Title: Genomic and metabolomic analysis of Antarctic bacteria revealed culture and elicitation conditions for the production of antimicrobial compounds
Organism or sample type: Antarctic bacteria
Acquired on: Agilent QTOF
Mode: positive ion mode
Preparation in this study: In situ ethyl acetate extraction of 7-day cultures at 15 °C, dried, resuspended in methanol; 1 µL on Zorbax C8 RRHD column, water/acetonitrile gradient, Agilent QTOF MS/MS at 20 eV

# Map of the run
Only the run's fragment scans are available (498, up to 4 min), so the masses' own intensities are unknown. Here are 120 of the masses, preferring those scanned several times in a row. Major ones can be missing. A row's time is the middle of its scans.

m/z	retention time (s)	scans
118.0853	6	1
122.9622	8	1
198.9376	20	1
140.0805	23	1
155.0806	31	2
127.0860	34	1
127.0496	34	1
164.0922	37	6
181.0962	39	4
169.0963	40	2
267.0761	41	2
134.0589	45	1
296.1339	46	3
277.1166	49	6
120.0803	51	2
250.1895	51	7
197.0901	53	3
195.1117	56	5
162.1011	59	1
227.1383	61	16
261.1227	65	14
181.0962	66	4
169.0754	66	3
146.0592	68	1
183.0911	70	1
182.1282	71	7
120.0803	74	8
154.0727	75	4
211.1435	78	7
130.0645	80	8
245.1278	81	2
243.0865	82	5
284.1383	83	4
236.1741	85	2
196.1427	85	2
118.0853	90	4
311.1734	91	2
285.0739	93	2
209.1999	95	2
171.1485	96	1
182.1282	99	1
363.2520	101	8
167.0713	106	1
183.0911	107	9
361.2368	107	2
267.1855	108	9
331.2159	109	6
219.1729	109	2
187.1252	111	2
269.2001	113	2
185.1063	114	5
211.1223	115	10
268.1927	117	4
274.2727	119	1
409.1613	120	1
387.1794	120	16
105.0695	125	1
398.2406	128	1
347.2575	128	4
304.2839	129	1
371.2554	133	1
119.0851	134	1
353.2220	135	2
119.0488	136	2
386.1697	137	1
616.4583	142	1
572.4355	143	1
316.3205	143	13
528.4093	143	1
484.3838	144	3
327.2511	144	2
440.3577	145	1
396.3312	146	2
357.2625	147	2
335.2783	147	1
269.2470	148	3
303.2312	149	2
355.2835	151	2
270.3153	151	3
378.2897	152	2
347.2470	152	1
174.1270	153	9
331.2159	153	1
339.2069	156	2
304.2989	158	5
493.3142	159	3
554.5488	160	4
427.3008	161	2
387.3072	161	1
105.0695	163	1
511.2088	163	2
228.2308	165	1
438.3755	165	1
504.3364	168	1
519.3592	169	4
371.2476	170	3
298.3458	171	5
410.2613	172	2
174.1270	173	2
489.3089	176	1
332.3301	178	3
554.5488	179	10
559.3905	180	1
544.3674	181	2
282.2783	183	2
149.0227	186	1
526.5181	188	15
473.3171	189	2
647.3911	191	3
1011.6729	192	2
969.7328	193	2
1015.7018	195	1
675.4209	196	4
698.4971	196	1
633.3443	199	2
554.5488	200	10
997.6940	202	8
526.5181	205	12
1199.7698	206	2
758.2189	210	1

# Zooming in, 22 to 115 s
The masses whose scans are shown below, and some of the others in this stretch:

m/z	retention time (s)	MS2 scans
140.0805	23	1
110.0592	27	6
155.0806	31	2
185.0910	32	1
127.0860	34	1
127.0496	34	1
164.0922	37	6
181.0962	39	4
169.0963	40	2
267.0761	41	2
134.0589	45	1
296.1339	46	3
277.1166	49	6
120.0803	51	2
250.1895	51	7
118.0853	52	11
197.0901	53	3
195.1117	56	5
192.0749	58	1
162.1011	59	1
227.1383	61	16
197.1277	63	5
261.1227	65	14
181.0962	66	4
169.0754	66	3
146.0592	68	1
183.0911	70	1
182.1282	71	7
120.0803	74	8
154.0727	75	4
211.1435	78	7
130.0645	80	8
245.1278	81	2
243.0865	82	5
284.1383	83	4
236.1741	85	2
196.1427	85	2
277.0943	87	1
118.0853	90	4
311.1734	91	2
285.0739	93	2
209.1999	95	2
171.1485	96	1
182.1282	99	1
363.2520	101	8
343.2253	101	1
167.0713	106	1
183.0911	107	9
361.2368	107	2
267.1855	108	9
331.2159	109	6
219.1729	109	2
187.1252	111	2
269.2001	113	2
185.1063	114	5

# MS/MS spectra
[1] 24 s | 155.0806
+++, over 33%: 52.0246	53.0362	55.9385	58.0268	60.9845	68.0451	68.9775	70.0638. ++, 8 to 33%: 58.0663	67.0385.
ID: Ion formula C7H11N2O2+; adduct and structure open. A better scan would help confirm this. Much of the strong signal is not assigned to this ion.

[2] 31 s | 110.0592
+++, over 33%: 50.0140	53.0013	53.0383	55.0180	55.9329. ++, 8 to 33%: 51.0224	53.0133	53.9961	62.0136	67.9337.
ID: Likely formula C6H7NO ([M+H]+, ion C6H8NO+).
Ranked candidates for C6H7NO [M+H]+:
  O-phenylhydroxylamine, NOc1ccccc1 11%
  Vince lactam, O=C1NC2C=CC1C2 8%
  not listed 81%
Annotated peaks:
  55.0180 = C3H3O+ (loss of C3H5N)
  53.9961 = C2NO+ (loss of C4H8)
  53.0383 = C4H5+ (loss of C2H3NO)
  53.0013 = C3HO+ (loss of C3H7N)
  51.0224 = C4H3+ (loss of C2H5NO)

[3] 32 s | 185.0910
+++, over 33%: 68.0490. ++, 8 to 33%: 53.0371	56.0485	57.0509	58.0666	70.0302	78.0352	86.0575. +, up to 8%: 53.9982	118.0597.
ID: [M+H]+ of C8H12N2O3; best candidate, uncertain: S,R,R-cyclo(Ala, OHPro), CC1N=C(O)C2CC(O)CN2C1=O.
Ranked candidates for C8H12N2O3 [M+H]+:
  S,R,R-cyclo(Ala, OHPro), CC1N=C(O)C2CC(O)CN2C1=O 52%
  CN1CC(=O)N2CC(O)CC2C1=O 3%
  not listed 45%
Annotated peaks:
  78.0352 = C5H4N+
  68.0490 = C4H6N+
  58.0666 = C3H8N+
  56.0485 = C3H6N+
  53.9982 = C2NO+
  53.0371 = C4H5+

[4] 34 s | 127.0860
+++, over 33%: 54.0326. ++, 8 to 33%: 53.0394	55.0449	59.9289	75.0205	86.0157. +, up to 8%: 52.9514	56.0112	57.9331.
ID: Likely formula C6H10N2O ([M+H]+, ion C6H11N2O+).
Ranked candidates for C6H10N2O [M+H]+:
  1-(1,2-dihydropyrimidin-2-yl)ethanol, CC(O)C1N=CC=CN1 14%
  not listed 86%
Annotated peaks:
  54.0326 = C3H4N+ (loss of C3H7NO)
  53.0394 = C4H5+ (loss of C2H6N2O)

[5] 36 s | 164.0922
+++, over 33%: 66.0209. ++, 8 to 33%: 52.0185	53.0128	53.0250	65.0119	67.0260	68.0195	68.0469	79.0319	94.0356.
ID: Likely formula C7H9N5 ([M+H]+, ion C7H10N5+). A better scan would help confirm this.
Ranked candidates for C7H9N5 [M+H]+:
  6-dimethylaminopurine, CN(C)c1ncnc2nc[nH]c12 41%
  N,N-dimethylpurin-4-amine, CN(C)C12N=CN=CC1=NC=N2 4%
  not listed 55%
Annotated peaks:
  65.0119 = C3HN2+ (loss of C4H9N3)
  53.0128 = C2HN2+
  52.0185 = C3H2N+

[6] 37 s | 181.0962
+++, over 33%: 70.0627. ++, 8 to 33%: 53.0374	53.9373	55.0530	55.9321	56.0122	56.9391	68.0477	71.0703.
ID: Ion formula C9H13N2O2+; adduct and structure open. A better scan would help confirm this. Much of the strong signal is not assigned to this ion.

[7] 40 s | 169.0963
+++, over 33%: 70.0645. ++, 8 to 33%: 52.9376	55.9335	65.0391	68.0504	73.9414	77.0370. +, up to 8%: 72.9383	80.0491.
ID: Likely formula C8H12N2O2 ([M+H]+, ion C8H13N2O2+). A better scan would help confirm this.
Annotated peaks:
  80.0491 = C5H6N+ (loss of C3H7NO2)
  77.0370 = C6H5+ (loss of C2H8N2O2)
  70.0645 = C4H8N+ (loss of C4H5NO2)
  68.0504 = C4H6N+
  65.0391 = C5H5+

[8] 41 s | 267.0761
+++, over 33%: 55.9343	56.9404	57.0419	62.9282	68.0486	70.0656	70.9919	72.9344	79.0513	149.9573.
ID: Tentative composition C15H11N2O3+. A better scan would help confirm this. Much of the strong signal is not assigned to this ion.

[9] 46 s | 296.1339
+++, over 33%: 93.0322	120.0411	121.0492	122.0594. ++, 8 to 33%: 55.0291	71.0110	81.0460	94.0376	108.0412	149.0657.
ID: Likely N6,N6-Dimethyladenosine, CN(C)c1ncnc2c1ncn2C1OC(CO)C(O)C1O (C12H17N5O4, [M+H]+).
Ranked candidates for C12H17N5O4 [M+H]+:
  N6,N6-Dimethyladenosine, CN(C)c1ncnc2c1ncn2C1OC(CO)C(O)C1O 75%
  not listed 25%
Annotated peaks:
  122.0594 = C7H8NO+
  93.0322 = C6H5O+
  81.0460 = C4H5N2+
  55.0291 = C2H3N2+

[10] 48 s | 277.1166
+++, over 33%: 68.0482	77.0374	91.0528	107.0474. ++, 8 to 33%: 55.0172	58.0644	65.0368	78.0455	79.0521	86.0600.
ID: [M+H]+ of C14H16N2O4; a weak lead is cyclo(3-Hydroxy-Pro-Tyr), O=C1NC(Cc2ccc(O)cc2)C(=O)N2CC(O)CC12 or something close to it.
Annotated peaks:
  107.0474 = C7H7O+
  91.0528 = C7H7+
  86.0600 = C4H8NO+
  77.0374 = C6H5+
  68.0482 = C4H6N+
  65.0368 = C5H5+
  58.0644 = C3H8N+
  55.0172 = C3H3O+

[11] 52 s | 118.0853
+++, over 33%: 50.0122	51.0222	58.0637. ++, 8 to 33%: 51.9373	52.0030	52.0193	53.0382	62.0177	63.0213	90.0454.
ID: Tentative composition C5H12NO2+. Much of the strong signal is not assigned to this ion.

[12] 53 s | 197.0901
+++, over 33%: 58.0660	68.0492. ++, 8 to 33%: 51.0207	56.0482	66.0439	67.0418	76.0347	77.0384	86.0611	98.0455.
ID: Ion formula C9H13N2O3+; adduct and structure open. A better scan would help confirm this.
Annotated peaks:
  86.0611 = C4H8NO+
  77.0384 = C6H5+
  68.0492 = C4H6N+
  58.0660 = C3H8N+
  56.0482 = C3H6N+

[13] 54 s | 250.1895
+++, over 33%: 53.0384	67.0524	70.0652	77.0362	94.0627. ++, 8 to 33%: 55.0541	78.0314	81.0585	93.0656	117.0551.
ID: Fragments with one fitting formula: 70.0652 C4H8N+, 55.0541 C4H7+. Often a marker: 70.0652 (proline immonium); isomers are possible. No formula scored well. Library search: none.

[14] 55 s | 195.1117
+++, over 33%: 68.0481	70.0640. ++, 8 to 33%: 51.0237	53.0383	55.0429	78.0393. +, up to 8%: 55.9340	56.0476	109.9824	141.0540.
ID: [M+H]+ of C10H14N2O2; a weak lead is O=C1C2CCCN2C(=O)C2CCCN12 or something close to it.
Annotated peaks:
  70.0640 = C4H8N+
  68.0481 = C4H6N+
  53.0383 = C4H5+
  51.0237 = C4H3+

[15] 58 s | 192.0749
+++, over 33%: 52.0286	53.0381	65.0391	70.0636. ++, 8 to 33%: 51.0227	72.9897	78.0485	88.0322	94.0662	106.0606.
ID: Fragments with one fitting formula: 94.0662 C6H8N+, 70.0636 C4H8N+, 65.0391 C5H5+. Often a marker: 70.0636 (proline immonium); isomers are possible. Ranked ion formulas (unconfirmed): C9H10N3O2+ 0.13. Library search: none.

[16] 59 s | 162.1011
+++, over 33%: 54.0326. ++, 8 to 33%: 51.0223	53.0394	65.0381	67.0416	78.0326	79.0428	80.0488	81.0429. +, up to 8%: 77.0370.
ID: Tentative composition C9H12N3+.
Ranked candidates for C9H11N3 [M+H]+:
  hexane-1,3,6-tricarbonitrile, N#CCCCC(C#N)CCC#N 9%
  3-(4-cyclopropylpyrazol-1-yl)propanenitrile, N#CCCn1cc(C2CC2)cn1 3%
  4-(cyanomethyl)heptanedinitrile, N#CCCC(CC#N)CCC#N 3%
  not listed 85%
Annotated peaks:
  81.0429 = C4H5N2+ (loss of C5H7N)
  80.0488 = C5H6N+ (loss of C4H6N2)
  78.0326 = C5H4N+ (loss of C4H8N2)
  77.0370 = C6H5+ (loss of C3H7N3)
  65.0381 = C5H5+ (loss of C4H7N3)
  54.0326 = C3H4N+
  53.0394 = C4H5+
  51.0223 = C4H3+

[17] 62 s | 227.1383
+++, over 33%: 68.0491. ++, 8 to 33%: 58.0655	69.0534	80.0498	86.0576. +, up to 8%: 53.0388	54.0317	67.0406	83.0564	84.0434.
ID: [M+H]+ of C11H18N2O3; a weak lead is cyclo(L-Leu-L-4-Hyp), CC(C)CC1NC(=O)C2CC(O)CN2C1=O or something close to it.
Ranked candidates for C11H18N2O3 [M+H]+:
  cyclo(L-Leu-L-4-Hyp), CC(C)CC1NC(=O)C2CC(O)CN2C1=O 22%
  CC(C)CC1NC(=O)C2C(O)CCN2C1=O 6%
  CCC(C)C1NC(=O)C2CC(O)CN2C1=O 4%
  CCC(C)C1NC(=O)C2C(O)CCN2C1=O 4%
  not listed 64%
Annotated peaks:
  84.0434 = C4H6NO+
  80.0498 = C5H6N+
  68.0491 = C4H6N+
  58.0655 = C3H8N+
  53.0388 = C4H5+

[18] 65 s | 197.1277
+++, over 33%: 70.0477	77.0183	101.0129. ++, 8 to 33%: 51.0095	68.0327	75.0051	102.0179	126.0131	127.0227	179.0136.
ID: Tentative composition C10H17N2O2+. A better scan would help confirm this. Much of the strong signal is not assigned to this ion.

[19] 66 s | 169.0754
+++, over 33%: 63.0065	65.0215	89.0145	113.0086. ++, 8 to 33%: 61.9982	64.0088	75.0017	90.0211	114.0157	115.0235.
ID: Ion formula C11H9N2+; adduct and structure open. A better scan would help confirm this. Much of the strong signal is not assigned to this ion.

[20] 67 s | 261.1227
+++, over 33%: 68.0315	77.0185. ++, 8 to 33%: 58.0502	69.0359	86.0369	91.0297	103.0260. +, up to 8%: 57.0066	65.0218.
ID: Tentative composition C14H17N2O3+. A better scan would help confirm this. Much of the strong signal is not assigned to this ion.

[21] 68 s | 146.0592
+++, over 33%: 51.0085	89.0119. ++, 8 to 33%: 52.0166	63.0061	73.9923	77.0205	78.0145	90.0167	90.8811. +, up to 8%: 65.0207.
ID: Tentative composition C9H8NO+. A better scan would help confirm this. Much of the strong signal is not assigned to this ion.

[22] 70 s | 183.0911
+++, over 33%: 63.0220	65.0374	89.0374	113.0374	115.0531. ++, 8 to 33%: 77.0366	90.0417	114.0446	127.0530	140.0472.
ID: [M+H]+ of C12H10N2; best candidate, uncertain: Harman, Cc1nccc2c1[nH]c1ccccc12.
Ranked candidates for C12H10N2 [M+H]+:
  Harman, Cc1nccc2c1[nH]c1ccccc12 53%
  Marinoquinoline A, Cc1nc2ccccc2c2cc[nH]c12 3%
  not listed 44%
Annotated peaks:
  127.0530 = C10H7+ (loss of C2H4N2)
  115.0531 = C9H7+ (loss of C3H4N2)
  113.0374 = C9H5+ (loss of C3H6N2)
  89.0374 = C7H5+ (loss of C5H6N2)
  65.0374 = C5H5+
  63.0220 = C5H3+

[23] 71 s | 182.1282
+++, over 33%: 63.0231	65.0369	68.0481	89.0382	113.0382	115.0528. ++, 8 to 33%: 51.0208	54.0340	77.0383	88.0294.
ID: Tentative composition C9H16N3O+.
Annotated peaks:
  89.0382 = C7H5+
  77.0383 = C6H5+
  68.0481 = C4H6N+
  65.0369 = C5H5+
  63.0231 = C5H3+
  54.0340 = C3H4N+

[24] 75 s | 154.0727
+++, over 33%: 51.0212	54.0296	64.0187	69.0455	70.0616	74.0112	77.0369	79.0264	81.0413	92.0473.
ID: Tentative composition C5H8N5O+. Much of the strong signal is not assigned to this ion.

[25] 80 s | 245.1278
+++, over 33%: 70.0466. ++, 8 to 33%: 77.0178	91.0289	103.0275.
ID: Tentative composition C14H17N2O2+. A better scan would help confirm this. Much of the strong signal is not assigned to this ion.

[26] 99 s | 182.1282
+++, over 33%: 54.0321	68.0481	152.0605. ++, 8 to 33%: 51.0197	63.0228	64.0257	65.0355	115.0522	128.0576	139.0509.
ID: Fragments with one fitting formula: 63.0228 C5H3+, 54.0321 C3H4N+. No formula scored well. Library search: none.

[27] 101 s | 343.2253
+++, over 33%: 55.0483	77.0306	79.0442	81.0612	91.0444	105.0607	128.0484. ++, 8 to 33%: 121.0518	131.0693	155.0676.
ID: Ion formula C22H31O3+; adduct and structure open. A better scan would help confirm this. Much of the strong signal is not assigned to this ion.

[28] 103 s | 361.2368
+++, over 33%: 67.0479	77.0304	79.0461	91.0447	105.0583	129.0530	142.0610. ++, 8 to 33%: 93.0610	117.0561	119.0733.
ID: Ion formula C22H33O4+; adduct and structure open. A better scan would help confirm this. Much of the strong signal is not assigned to this ion.

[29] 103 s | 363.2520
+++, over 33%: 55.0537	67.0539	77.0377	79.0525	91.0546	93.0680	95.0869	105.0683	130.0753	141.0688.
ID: Likely formula C22H34O4 ([M+H]+, ion C22H35O4+).
Annotated peaks:
  141.0688 = C11H9+
  105.0683 = C8H9+
  93.0680 = C7H9+
  91.0546 = C7H7+
  79.0525 = C6H7+
  77.0377 = C6H5+
  67.0539 = C5H7+
  55.0537 = C4H7+

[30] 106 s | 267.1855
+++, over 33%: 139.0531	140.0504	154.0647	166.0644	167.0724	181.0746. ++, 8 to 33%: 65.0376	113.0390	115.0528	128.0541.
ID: Likely calcium adduct ion: CaC14H29NO+.

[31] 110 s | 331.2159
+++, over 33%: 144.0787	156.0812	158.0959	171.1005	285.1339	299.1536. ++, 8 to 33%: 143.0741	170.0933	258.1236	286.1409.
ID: Tentative composition C23H27N2+. A better scan would help confirm this. Much of the strong signal is not assigned to this ion.

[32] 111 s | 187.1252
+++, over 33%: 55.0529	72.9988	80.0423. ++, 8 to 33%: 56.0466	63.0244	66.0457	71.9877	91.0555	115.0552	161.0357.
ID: Likely formula C9H18N2S ([M+H]+, ion C9H19N2S+). A better scan would help confirm this.
Annotated peaks:
  91.0555 = C7H7+
  55.0529 = C4H7+

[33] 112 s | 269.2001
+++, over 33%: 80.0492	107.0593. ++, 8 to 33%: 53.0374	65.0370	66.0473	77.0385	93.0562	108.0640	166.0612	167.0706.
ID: Likely 6PPD, CC(C)CC(C)Nc1ccc(Nc2ccccc2)cc1 (C18H24N2, [M+H]+).
Ranked candidates for C18H24N2 [M+H]+:
  6PPD, CC(C)CC(C)Nc1ccc(Nc2ccccc2)cc1 88%
  4-N-hexan-2-yl-1-N-phenylbenzene-1,4-diamine, CCCCC(C)Nc1ccc(Nc2ccccc2)cc1 4%
  not listed 8%
Annotated peaks:
  107.0593 = C6H7N2+
  80.0492 = C5H6N+
  77.0385 = C6H5+ phenyl
  65.0370 = C5H5+
  53.0374 = C4H5+

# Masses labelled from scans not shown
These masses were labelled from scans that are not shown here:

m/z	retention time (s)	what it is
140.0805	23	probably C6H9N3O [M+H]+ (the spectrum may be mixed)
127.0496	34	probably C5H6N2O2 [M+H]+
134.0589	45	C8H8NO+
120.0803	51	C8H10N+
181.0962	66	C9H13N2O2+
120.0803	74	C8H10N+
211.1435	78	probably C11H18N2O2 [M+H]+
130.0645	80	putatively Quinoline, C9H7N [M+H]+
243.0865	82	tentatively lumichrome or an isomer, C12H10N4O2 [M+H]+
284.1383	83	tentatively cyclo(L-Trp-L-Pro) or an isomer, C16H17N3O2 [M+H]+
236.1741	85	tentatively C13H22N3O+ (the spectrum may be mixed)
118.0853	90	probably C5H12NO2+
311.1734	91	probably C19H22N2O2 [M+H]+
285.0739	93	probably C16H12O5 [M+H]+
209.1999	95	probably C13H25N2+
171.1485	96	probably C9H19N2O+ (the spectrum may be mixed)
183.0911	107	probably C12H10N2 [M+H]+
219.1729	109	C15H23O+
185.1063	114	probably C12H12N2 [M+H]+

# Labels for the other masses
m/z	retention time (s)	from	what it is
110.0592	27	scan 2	probably C6H7NO [M+H]+
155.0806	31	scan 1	probably C7H11N2O2+ (the spectrum may be mixed)
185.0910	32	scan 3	tentatively S,R,R-cyclo(Ala, OHPro), C8H12N2O3 [M+H]+
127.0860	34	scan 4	probably C6H10N2O [M+H]+
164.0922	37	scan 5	probably C7H9N5 [M+H]+
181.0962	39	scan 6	probably C9H13N2O2+ (the spectrum may be mixed)
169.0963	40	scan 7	probably C8H12N2O2 [M+H]+
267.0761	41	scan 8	tentatively C15H11N2O3+ (the spectrum may be mixed)
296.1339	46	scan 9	likely N6,N6-Dimethyladenosine, C12H17N5O4 [M+H]+
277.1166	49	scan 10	tentatively cyclo(3-Hydroxy-Pro-Tyr) or an isomer, C14H16N2O4 [M+H]+
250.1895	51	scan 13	not assigned
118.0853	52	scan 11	tentatively C5H12NO2+ (the spectrum may be mixed)
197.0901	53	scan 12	probably C9H13N2O3+
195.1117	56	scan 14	tentatively O=C1C2CCCN2C(=O)C2CCCN12 or an isomer, C10H14N2O2 [M+H]+
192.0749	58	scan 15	not assigned
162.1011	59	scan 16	tentatively C9H12N3+
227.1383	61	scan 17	tentatively cyclo(L-Leu-L-4-Hyp) or an isomer, C11H18N2O3 [M+H]+
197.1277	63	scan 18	tentatively C10H17N2O2+ (the spectrum may be mixed)
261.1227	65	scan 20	tentatively C14H17N2O3+ (the spectrum may be mixed)
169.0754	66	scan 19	probably C11H9N2+ (the spectrum may be mixed)
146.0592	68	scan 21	tentatively C9H8NO+ (the spectrum may be mixed)
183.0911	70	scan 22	tentatively Harman, C12H10N2 [M+H]+
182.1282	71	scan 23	tentatively C9H16N3O+
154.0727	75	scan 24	tentatively C5H8N5O+ (the spectrum may be mixed)
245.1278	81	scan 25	tentatively C14H17N2O2+ (the spectrum may be mixed)
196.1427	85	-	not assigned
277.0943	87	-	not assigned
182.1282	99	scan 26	not assigned
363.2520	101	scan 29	probably C22H34O4 [M+H]+
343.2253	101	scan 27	probably C22H31O3+ (the spectrum may be mixed)
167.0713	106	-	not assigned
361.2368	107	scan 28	probably C22H33O4+ (the spectrum may be mixed)
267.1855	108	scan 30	probably a calcium adduct ion
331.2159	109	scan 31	tentatively C23H27N2+ (the spectrum may be mixed)
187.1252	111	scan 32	probably C9H18N2S [M+H]+
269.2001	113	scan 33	likely 6PPD, C18H24N2 [M+H]+, usually a lab contaminant